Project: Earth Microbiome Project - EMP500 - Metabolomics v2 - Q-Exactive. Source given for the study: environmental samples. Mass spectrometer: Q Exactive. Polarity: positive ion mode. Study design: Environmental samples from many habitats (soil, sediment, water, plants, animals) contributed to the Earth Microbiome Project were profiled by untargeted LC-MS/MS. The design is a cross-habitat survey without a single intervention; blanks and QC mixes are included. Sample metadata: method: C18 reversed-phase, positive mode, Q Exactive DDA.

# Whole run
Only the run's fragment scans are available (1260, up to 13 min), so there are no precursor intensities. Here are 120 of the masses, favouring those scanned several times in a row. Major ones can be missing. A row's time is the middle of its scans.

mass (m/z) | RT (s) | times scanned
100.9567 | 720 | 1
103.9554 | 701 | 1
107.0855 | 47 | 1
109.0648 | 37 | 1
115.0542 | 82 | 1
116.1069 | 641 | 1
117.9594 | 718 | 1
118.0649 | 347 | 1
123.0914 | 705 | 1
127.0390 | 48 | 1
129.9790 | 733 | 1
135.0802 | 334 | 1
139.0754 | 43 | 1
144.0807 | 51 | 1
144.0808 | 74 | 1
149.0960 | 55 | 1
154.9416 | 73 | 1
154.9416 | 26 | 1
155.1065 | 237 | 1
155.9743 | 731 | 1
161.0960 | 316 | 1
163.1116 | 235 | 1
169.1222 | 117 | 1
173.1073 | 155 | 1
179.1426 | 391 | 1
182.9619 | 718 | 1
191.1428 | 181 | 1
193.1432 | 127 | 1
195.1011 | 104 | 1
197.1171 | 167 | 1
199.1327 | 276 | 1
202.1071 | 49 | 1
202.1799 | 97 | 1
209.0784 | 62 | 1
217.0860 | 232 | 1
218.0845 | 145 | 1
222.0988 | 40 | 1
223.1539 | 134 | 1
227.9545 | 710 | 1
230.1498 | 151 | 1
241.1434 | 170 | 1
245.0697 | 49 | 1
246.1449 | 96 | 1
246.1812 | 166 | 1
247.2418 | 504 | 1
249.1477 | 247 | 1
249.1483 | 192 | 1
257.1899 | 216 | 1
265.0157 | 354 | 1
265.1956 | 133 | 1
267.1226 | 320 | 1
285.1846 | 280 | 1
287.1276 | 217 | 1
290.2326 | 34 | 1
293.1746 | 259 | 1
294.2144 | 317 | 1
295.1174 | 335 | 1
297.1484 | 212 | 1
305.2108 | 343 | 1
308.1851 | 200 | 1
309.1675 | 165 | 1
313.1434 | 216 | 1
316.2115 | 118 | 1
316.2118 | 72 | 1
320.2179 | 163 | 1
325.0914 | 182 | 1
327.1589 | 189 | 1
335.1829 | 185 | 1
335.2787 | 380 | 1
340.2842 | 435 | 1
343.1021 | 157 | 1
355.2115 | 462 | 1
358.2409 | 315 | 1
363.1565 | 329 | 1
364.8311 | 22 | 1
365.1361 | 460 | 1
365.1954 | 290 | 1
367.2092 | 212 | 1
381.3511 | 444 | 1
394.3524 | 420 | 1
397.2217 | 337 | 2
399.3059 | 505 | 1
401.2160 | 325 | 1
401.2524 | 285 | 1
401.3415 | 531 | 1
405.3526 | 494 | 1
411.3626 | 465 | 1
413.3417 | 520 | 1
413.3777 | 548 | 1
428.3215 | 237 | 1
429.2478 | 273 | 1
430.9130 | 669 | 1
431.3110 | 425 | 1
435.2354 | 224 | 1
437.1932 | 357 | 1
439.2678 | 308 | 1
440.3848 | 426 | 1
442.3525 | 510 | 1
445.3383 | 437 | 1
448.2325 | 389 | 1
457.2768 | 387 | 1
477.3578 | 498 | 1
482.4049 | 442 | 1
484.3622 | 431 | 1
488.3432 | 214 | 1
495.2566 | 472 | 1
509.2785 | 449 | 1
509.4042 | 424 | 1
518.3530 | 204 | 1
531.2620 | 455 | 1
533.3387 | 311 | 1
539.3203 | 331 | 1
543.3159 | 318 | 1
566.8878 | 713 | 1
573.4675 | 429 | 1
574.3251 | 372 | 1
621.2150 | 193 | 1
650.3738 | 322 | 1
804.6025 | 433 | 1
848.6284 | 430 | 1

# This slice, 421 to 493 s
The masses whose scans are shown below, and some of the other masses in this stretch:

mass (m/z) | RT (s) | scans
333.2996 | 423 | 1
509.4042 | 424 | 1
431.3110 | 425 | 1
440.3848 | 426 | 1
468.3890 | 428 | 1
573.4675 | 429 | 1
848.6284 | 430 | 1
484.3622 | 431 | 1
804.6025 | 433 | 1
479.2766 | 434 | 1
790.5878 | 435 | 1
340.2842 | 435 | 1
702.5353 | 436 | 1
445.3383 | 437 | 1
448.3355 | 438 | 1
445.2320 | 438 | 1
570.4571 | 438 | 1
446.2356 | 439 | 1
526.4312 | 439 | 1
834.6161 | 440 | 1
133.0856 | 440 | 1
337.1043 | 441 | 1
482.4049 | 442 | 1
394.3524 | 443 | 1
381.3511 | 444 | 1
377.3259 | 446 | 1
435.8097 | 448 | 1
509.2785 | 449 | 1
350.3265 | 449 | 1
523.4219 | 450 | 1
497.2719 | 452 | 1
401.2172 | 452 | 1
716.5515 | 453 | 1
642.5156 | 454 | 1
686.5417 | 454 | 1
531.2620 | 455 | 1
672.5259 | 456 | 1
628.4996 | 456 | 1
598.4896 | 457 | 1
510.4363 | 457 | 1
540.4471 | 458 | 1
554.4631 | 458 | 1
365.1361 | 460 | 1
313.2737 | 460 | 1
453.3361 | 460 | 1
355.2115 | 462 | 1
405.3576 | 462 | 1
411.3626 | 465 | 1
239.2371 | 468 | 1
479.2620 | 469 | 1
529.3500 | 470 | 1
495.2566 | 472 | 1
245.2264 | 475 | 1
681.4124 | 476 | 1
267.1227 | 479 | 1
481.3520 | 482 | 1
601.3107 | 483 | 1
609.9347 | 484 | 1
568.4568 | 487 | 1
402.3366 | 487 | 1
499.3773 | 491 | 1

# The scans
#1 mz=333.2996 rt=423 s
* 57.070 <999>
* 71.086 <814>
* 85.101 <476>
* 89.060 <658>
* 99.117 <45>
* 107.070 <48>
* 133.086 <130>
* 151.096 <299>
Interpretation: The ion is C19H41O4+. (p = 1.00). Likely class: Organooxygen compounds.
Assigned peaks: 151.096 C6H15O4+ (loss of C13H26) | 107.070 C4H11O3+ | 99.117 C7H15+ | 85.101 C6H13+ | 71.086 C5H11+ | 57.070 C4H9+

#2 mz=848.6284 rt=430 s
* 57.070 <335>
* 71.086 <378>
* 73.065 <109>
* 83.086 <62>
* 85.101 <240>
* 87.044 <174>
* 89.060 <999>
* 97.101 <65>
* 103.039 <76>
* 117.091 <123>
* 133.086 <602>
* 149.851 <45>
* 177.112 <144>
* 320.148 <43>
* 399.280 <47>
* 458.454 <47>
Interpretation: Ion C42H90NO15+, likely [M+NH4]+ of C42H86O15; structure open. (p = 0.94). Likely class: Organooxygen compounds.
Assigned peaks: 320.148 C17H22NO5+ | 177.112 C8H17O4+ | 133.086 C6H13O3+ | 117.091 C6H13O2+ | 103.039 C4H7O3+ | 97.101 C7H13+ | 89.060 C4H9O2+ | 87.044 C4H7O2+ | 85.101 C6H13+ | 83.086 C6H11+ | 73.065 C4H9O+ | 71.086 C5H11+ | 57.070 C4H9+

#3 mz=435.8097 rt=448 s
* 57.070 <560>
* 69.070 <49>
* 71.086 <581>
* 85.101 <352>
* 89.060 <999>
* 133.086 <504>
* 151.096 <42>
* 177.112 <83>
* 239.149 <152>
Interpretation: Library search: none. No formula scored well. Fragments with one fitting formula: 133.086 C6H13O3+, 89.060 C4H9O2+, 85.101 C6H13+, 71.086 C5H11+, 57.070 C4H9+. Possible markers: 133.086 (polyethylene glycol unit), 89.060 (polyethylene glycol unit).

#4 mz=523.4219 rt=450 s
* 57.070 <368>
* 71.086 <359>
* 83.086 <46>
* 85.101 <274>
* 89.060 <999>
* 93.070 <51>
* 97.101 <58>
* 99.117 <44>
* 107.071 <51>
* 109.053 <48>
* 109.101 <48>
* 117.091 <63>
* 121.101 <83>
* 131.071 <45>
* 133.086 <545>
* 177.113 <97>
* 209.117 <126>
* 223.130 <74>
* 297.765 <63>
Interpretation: Ion C28H59O8+, likely [M+H]+ of C28H58O8; structure open. (p = 0.96). Likely class: Organooxygen compounds.
Assigned peaks: 209.117 C12H17O3+ | 131.071 C6H11O3+ | 121.101 C9H13+ | 117.091 C6H13O2+ | 109.101 C8H13+ | 107.071 C4H11O3+ | 99.117 C7H15+ | 97.101 C7H13+ | 93.070 C7H9+ | 85.101 C6H13+ | 83.086 C6H11+ | 71.086 C5H11+ | 57.070 C4H9+
Chance of each structure for C28H58O8 [M+H]+: CCCCCCCCCCCCCCOCCOCCOCCOCCOCCOCCOCCO 48% | CCCCCCCCCCCC(C)COCCOCCOCCOCCOCCOCCOCCO (in silico) 3% | other 49%

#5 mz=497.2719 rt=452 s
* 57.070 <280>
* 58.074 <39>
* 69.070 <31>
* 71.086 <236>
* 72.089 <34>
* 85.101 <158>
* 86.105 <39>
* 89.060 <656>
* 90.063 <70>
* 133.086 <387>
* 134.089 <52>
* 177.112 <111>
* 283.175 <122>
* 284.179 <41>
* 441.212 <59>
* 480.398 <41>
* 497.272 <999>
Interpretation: Ion C24H42NaO9+, likely [M+Na]+ of C24H42O9; structure open. (p = 0.92).
Assigned peaks: 497.272 C24H42NaO9+ precursor | 283.175 C12H27O7+ | 177.112 C8H17O4+ | 133.086 C6H13O3+ | 89.060 C4H9O2+ | 85.101 C6H13+ | 71.086 C5H11+ | 69.070 C5H9+ | 57.070 C4H9+

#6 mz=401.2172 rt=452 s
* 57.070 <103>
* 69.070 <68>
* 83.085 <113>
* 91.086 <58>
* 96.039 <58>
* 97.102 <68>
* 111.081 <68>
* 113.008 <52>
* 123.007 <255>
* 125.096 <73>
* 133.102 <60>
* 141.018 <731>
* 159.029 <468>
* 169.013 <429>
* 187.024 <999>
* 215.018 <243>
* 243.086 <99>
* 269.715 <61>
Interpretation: Ion C20H33O8+, likely [M+H]+ of C20H32O8; structure open. (p = 0.96). Likely class: Carboxylic acids and derivatives.
Assigned peaks: 243.086 C11H15O6+ (loss of C9H18O2) | 215.018 C8H7O7+ (loss of C12H26O) | 187.024 C7H7O6+ | 169.013 C7H5O5+ | 159.029 C6H7O5+ | 141.018 C6H5O4+ | 133.102 C10H13+ | 125.096 C8H13O+ | 111.081 C7H11O+ | 97.102 C7H13+ | 83.085 C6H11+ | 69.070 C5H9+ | 57.070 C4H9+

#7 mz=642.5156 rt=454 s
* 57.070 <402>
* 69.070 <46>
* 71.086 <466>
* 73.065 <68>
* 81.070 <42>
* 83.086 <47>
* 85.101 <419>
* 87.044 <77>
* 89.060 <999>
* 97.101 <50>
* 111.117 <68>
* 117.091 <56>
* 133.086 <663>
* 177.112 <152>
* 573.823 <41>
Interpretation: Ion C33H72NO10+, likely [M+NH4]+ of C33H68O10; structure open. (p = 0.97). Likely class: Organooxygen compounds.
Assigned peaks: 177.112 C8H17O4+ | 133.086 C6H13O3+ | 117.091 C6H13O2+ | 111.117 C8H15+ | 97.101 C7H13+ | 89.060 C4H9O2+ | 87.044 C4H7O2+ | 85.101 C6H13+ | 83.086 C6H11+ | 81.070 C6H9+ | 73.065 C4H9O+ | 71.086 C5H11+ | 69.070 C5H9+ | 57.070 C4H9+

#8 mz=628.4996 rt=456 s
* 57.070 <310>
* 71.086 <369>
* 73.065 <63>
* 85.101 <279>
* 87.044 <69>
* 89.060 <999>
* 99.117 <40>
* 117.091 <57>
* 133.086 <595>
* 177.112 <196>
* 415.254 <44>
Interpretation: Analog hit: Polidocanol | CCCCCCCCCCCCOCCOCCOCCOCCOCCOCCOCCOCCOCCO | [M+NH4]+ | delta +28.0313 | +C2H4. Formula C32H66O10, [M+NH4]+. Reads as C2H4 more (chain two carbons longer, or two methyls). Treat the relationship as a lead only.
Assigned peaks: 415.254 C18H39O10+ | 177.112 C8H17O4+ | 133.086 C6H13O3+ | 117.091 C6H13O2+ | 99.117 C7H15+ | 89.060 C4H9O2+ | 87.044 C4H7O2+ | 85.101 C6H13+ | 73.065 C4H9O+ | 71.086 C5H11+ | 57.070 C4H9+

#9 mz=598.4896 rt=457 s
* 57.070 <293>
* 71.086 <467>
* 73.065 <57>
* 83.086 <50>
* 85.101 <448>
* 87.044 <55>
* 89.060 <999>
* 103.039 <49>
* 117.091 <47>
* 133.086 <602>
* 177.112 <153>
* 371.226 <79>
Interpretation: Ion C31H68NO9+, likely [M+NH4]+ of C31H64O9; structure open. (p = 0.99). Likely class: Organooxygen compounds.
Assigned peaks: 371.226 C16H35O9+ | 117.091 C6H13O2+ | 103.039 C4H7O3+ | 87.044 C4H7O2+ | 85.101 C6H13+ | 83.086 C6H11+ | 73.065 C4H9O+ | 71.086 C5H11+ | 57.070 C4H9+

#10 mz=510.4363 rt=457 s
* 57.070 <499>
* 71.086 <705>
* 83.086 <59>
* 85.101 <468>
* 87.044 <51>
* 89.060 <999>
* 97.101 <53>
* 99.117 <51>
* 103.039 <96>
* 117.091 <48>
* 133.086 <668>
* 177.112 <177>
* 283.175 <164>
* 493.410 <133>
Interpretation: Ion C27H60NO7+, likely [M+NH4]+ of C27H56O7; structure open. (p = 0.97). Likely class: Organooxygen compounds.
Assigned peaks: 493.410 C27H57O7+ (loss of NH3) | 283.175 C12H27O7+ | 117.091 C6H13O2+ | 103.039 C4H7O3+ | 99.117 C7H15+ | 97.101 C7H13+ | 87.044 C4H7O2+ | 85.101 C6H13+ | 83.086 C6H11+ | 71.086 C5H11+ | 57.070 C4H9+
Chance of each structure for C27H56O7 [M+NH4]+: CCCCCCCCCCCCCCCOCCOCCOCCOCCOCCOCCO 56% | other 44%

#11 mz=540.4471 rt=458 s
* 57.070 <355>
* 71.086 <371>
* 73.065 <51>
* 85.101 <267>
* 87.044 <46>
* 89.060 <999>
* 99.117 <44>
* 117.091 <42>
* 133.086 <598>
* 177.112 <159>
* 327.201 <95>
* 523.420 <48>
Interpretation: Ion C28H62NO8+, likely [M+NH4]+ of C28H58O8; structure open. (p = 0.99). Likely class: Organooxygen compounds.
Assigned peaks: 523.420 C28H59O8+ (loss of NH3) | 327.201 C14H31O8+ | 117.091 C6H13O2+ | 99.117 C7H15+ | 87.044 C4H7O2+ | 85.101 C6H13+ | 73.065 C4H9O+ | 71.086 C5H11+ | 57.070 C4H9+
Chance of each structure for C28H58O8 [M+NH4]+: CCCCCCCCCCCCCCOCCOCCOCCOCCOCCOCCOCCO 48% | other 52%

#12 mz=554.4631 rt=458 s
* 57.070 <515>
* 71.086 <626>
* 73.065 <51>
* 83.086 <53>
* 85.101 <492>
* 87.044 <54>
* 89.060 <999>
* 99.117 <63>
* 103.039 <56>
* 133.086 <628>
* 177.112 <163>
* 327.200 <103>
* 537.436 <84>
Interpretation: Ion C29H64NO8+, likely [M+NH4]+ of C29H60O8; structure open. (p = 0.99). Likely class: Organooxygen compounds.
Assigned peaks: 537.436 C29H61O8+ (loss of NH3) | 103.039 C4H7O3+ | 99.117 C7H15+ | 87.044 C4H7O2+ | 85.101 C6H13+ | 83.086 C6H11+ | 73.065 C4H9O+ | 71.086 C5H11+ | 57.070 C4H9+

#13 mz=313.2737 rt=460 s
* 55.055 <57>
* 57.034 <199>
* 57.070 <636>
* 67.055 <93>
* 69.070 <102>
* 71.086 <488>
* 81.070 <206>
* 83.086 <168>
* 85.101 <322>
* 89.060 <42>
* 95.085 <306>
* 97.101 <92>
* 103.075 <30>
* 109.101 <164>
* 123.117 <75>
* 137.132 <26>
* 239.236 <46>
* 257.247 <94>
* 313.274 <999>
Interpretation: The ion is C19H37O3+. (p = 1.00). Likely class: Glycerolipids.
Assigned peaks: 313.274 C19H37O3+ precursor | 257.247 C16H33O2+ (loss of C3H4O) | 239.236 C16H31O+ (loss of C3H6O2) | 137.132 C10H17+ (loss of C9H20O3) | 123.117 C9H15+ (loss of C10H22O3) | 109.101 C8H13+ | 103.075 C5H11O2+ | 97.101 C7H13+ | 95.085 C7H11+ | 85.101 C6H13+ | 83.086 C6H11+ | 81.070 C6H9+ | 71.086 C5H11+ | 69.070 C5H9+ | 67.055 C5H7+ | 57.070 C4H9+ | 57.034 C3H5O+ | 55.055 C4H7+

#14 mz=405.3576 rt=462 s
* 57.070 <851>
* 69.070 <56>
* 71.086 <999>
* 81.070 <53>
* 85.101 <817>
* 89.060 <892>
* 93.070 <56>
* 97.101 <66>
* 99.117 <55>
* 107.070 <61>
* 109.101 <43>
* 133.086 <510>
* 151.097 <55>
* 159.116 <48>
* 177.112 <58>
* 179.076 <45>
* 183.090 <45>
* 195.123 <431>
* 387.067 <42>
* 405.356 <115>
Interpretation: Ion C23H49O5+, likely [M+H]+ of C23H48O5; structure open. (p = 0.97). Likely class: Organooxygen compounds.
Assigned peaks: 405.356 C23H49O5+ precursor | 195.123 C8H19O5+ | 159.116 C12H15+ | 151.097 C6H15O4+ | 109.101 C8H13+ | 107.070 C4H11O3+ | 99.117 C7H15+ | 97.101 C7H13+ | 93.070 C7H9+ | 85.101 C6H13+ | 81.070 C6H9+ | 71.086 C5H11+ | 69.070 C5H9+ | 57.070 C4H9+

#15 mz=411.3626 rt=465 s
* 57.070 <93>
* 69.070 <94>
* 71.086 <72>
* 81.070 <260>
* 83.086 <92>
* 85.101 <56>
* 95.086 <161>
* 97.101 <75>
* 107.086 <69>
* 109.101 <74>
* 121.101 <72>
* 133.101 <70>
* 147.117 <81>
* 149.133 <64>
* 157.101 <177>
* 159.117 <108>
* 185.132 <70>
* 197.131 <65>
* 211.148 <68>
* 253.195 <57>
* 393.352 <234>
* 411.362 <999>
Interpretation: The ion is C29H47O+. (p = 1.00). Likely class: Steroids and steroid derivatives.
Assigned peaks: 411.362 C29H47O+ precursor | 393.352 C29H45+ (loss of H2O) | 253.195 C19H25+ (loss of C10H22O) | 211.148 C16H19+ | 197.131 C15H17+ | 185.132 C14H17+ | 159.117 C12H15+ | 157.101 C12H13+ | 149.133 C11H17+ | 147.117 C11H15+ | 133.101 C10H13+ | 121.101 C9H13+ | 109.101 C8H13+ | 107.086 C8H11+ | 97.101 C7H13+ | 95.086 C7H11+ | 85.101 C6H13+ | 83.086 C6H11+ | 81.070 C6H9+ | 71.086 C5H11+ | 69.070 C5H9+ | 57.070 C4H9+

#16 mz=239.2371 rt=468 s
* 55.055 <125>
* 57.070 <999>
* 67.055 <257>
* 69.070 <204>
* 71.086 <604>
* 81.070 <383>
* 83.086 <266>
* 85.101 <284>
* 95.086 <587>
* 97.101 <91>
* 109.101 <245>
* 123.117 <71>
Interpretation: The ion is C16H31O+. (p = 1.00). Likely class: Fatty Acyls.
Assigned peaks: 123.117 C9H15+ (loss of C7H16O) | 109.101 C8H13+ (loss of C8H18O) | 97.101 C7H13+ (loss of C9H18O) | 95.086 C7H11+ (loss of C9H20O) | 85.101 C6H13+ (loss of C10H18O) | 83.086 C6H11+ (loss of C10H20O) | 81.070 C6H9+ (loss of C10H22O) | 71.086 C5H11+ (loss of C11H20O) | 69.070 C5H9+ (loss of C11H22O) | 67.055 C5H7+ (loss of C11H24O) | 57.070 C4H9+ (loss of C12H22O) | 55.055 C4H7+ (loss of C12H24O)

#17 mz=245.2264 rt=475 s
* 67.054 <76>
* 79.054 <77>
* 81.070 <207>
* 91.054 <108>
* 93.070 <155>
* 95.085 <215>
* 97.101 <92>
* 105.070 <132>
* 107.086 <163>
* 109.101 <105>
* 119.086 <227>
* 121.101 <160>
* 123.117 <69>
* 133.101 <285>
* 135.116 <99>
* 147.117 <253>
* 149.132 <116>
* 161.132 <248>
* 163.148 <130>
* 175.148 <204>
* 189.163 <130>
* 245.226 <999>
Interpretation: The ion is C18H29+. (p = 1.00).
Assigned peaks: 245.226 C18H29+ precursor | 189.163 C14H21+ (loss of C4H8) | 175.148 C13H19+ (loss of C5H10) | 163.148 C12H19+ (loss of C6H10) | 161.132 C12H17+ (loss of C6H12) | 149.132 C11H17+ (loss of C7H12) | 147.117 C11H15+ (loss of C7H14) | 135.116 C10H15+ (loss of C8H14) | 133.101 C10H13+ (loss of C8H16) | 123.117 C9H15+ (loss of C9H14) | 121.101 C9H13+ (loss of C9H16) | 119.086 C9H11+ (loss of C9H18) | 109.101 C8H13+ (loss of C10H16) | 107.086 C8H11+ (loss of C10H18) | 105.070 C8H9+ (loss of C10H20) | 97.101 C7H13+ (loss of C11H16) | 95.085 C7H11+ (loss of C11H18) | 93.070 C7H9+ (loss of C11H20) | 91.054 C7H7+ (loss of C11H22) | 81.070 C6H9+ (loss of C12H20) | 79.054 C6H7+ (loss of C12H22) | 67.054 C5H7+ (loss of C13H22)

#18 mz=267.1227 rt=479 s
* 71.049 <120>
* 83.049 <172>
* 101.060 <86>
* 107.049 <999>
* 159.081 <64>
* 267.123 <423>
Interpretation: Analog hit: Phomopsolid B | CC=C(C)C(=O)OC1C=CC(=O)OC1C=CC(O)C(C)O | [M+H-H2O]+ | delta -12.0000 | -C. That gives C14H19O5+. The formula is firmer than the structure.
Assigned peaks: 267.123 C14H19O5+ precursor | 107.049 C7H7O+ (loss of C7H12O4) | 101.060 C5H9O2+ (loss of C9H10O3) | 83.049 C5H7O+ (loss of C9H12O4) | 71.049 C4H7O+ (loss of C10H12O4)

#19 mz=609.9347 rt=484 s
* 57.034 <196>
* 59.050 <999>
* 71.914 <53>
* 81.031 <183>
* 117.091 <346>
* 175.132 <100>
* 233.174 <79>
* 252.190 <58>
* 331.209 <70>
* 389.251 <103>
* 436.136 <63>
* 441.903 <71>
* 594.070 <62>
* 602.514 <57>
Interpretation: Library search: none. No formula scored well. Fragments with one fitting formula: 117.091 C6H13O2+, 59.050 C3H7O+, 57.034 C3H5O+.

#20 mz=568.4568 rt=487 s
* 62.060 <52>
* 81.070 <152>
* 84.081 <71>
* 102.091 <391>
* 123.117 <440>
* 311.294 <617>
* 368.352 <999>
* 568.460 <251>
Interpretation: The ion is C33H62NO6+. (p = 0.99). Likely class: Fatty Acyls.
Assigned peaks: 568.460 C33H62NO6+ precursor | 368.352 C23H46NO2+ | 311.294 C20H39O2+ | 123.117 C9H15+ | 102.091 C5H12NO+ | 84.081 C5H10N+ | 81.070 C6H9+ | 62.060 C2H8NO+

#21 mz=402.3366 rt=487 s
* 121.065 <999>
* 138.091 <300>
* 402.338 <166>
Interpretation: Ion C26H44NO2+, likely [M+H]+ of C26H43NO2; structure open. (p = 0.94). Likely class: Phenols.
Assigned peaks: 402.338 C26H44NO2+ precursor | 138.091 C8H12NO+ | 121.065 C8H9O+

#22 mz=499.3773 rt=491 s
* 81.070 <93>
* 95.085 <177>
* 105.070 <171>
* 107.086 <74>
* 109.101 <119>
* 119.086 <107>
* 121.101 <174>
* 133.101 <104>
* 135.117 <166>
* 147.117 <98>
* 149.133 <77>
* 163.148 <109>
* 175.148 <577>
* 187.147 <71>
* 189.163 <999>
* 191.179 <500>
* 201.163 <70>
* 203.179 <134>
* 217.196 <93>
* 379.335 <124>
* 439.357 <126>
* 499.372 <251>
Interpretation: The ion is C32H51O4+. (p = 1.00). Likely class: Prenol lipids.
Assigned peaks: 499.372 C32H51O4+ precursor | 439.357 C30H47O2+ (loss of C2H4O2) | 379.335 C28H43+ (loss of C4H8O4) | 217.196 C16H25+ | 203.179 C15H23+ | 201.163 C15H21+ | 191.179 C14H23+ | 189.163 C14H21+ | 187.147 C14H19+ | 175.148 C13H19+ | 163.148 C12H19+ | 149.133 C11H17+ | 147.117 C11H15+ | 135.117 C10H15+ | 133.101 C10H13+ | 121.101 C9H13+ | 119.086 C9H11+ | 109.101 C8H13+ | 107.086 C8H11+ | 105.070 C8H9+ | 95.085 C7H11+ | 81.070 C6H9+

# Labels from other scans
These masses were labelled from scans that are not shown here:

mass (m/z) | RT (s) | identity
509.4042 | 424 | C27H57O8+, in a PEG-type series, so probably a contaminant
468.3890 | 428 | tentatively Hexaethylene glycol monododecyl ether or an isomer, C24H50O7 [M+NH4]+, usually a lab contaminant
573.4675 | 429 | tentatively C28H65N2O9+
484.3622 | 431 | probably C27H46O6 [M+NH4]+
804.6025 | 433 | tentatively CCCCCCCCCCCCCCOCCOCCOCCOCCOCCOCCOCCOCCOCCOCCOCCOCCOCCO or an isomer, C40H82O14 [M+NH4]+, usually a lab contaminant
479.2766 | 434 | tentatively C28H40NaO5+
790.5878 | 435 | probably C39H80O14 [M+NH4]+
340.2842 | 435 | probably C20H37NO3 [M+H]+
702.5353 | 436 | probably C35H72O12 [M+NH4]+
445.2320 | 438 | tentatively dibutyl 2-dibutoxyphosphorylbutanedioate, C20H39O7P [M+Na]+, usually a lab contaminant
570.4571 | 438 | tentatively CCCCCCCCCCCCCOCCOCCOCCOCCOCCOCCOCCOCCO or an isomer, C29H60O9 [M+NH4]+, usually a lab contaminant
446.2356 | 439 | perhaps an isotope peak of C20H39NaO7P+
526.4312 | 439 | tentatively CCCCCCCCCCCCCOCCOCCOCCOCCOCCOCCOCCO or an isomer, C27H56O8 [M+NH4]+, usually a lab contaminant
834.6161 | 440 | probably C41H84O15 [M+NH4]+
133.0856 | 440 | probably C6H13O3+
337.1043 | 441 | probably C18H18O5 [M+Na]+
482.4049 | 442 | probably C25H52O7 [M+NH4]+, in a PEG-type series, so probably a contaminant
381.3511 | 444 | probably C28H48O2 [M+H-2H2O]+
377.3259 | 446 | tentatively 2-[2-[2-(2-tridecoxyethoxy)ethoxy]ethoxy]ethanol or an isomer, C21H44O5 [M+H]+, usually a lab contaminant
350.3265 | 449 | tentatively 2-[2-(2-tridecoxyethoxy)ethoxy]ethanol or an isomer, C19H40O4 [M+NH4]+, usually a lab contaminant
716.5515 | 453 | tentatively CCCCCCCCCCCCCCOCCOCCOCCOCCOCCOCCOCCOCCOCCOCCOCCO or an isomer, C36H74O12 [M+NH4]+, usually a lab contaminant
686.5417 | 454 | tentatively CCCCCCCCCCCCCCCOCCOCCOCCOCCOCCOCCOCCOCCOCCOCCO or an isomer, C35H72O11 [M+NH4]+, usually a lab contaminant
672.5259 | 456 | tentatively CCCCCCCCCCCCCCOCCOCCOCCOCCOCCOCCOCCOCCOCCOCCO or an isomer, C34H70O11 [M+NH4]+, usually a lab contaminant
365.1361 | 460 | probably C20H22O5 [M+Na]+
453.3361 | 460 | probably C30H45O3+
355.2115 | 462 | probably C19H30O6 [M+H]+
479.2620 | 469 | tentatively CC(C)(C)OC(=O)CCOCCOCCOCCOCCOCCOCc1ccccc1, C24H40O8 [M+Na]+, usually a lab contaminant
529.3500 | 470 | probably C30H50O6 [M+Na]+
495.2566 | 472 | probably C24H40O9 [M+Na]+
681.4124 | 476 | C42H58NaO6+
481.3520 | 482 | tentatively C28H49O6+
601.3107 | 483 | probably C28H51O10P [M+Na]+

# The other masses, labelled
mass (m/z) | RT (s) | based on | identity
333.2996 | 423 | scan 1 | C19H41O4+, in a PEG-type series, so probably a contaminant
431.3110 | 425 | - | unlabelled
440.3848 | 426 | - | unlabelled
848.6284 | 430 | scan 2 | probably C42H86O15 [M+NH4]+
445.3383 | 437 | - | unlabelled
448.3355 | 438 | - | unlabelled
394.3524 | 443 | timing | probably [M+NH4]+ of the molecule that gives 377.3259 (C21H44O5), usually a lab contaminant
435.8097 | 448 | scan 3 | unlabelled
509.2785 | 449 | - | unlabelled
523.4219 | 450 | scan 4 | probably C28H58O8 [M+H]+, in a PEG-type series, so probably a contaminant
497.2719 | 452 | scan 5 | probably C24H42O9 [M+Na]+
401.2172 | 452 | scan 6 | probably C20H32O8 [M+H]+
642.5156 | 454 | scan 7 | probably C33H68O10 [M+NH4]+, in a PEG-type series, so probably a contaminant
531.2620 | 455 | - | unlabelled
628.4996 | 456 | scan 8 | probably C32H66O10 [M+NH4]+, in a PEG-type series, so probably a contaminant
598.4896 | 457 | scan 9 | probably C31H64O9 [M+NH4]+, in a PEG-type series, so probably a contaminant
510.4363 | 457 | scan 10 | probably C27H56O7 [M+NH4]+, in a PEG-type series, so probably a contaminant
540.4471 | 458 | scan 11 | probably C28H58O8 [M+NH4]+, in a PEG-type series, so probably a contaminant
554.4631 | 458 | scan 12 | probably C29H60O8 [M+NH4]+, in a PEG-type series, so probably a contaminant
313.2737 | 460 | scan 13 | C19H37O3+
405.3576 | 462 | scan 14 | probably C23H48O5 [M+H]+
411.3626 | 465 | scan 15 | C29H47O+
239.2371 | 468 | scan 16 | C16H31O+
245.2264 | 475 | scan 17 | C18H29+
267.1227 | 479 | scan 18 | C14H19O5+
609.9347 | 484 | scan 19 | unlabelled
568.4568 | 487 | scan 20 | C33H62NO6+
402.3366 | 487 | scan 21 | probably C26H43NO2 [M+H]+
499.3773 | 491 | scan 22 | C32H51O4+

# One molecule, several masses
- At 446 s, 2 masses probably come from one molecule, tentatively 2-[2-[2-(2-tridecoxyethoxy)ethoxy]ethoxy]ethanol or an isomer (C21H44O5), usually a lab contaminant: 377.3259 [M+H]+ and 394.3524 [M+NH4]+.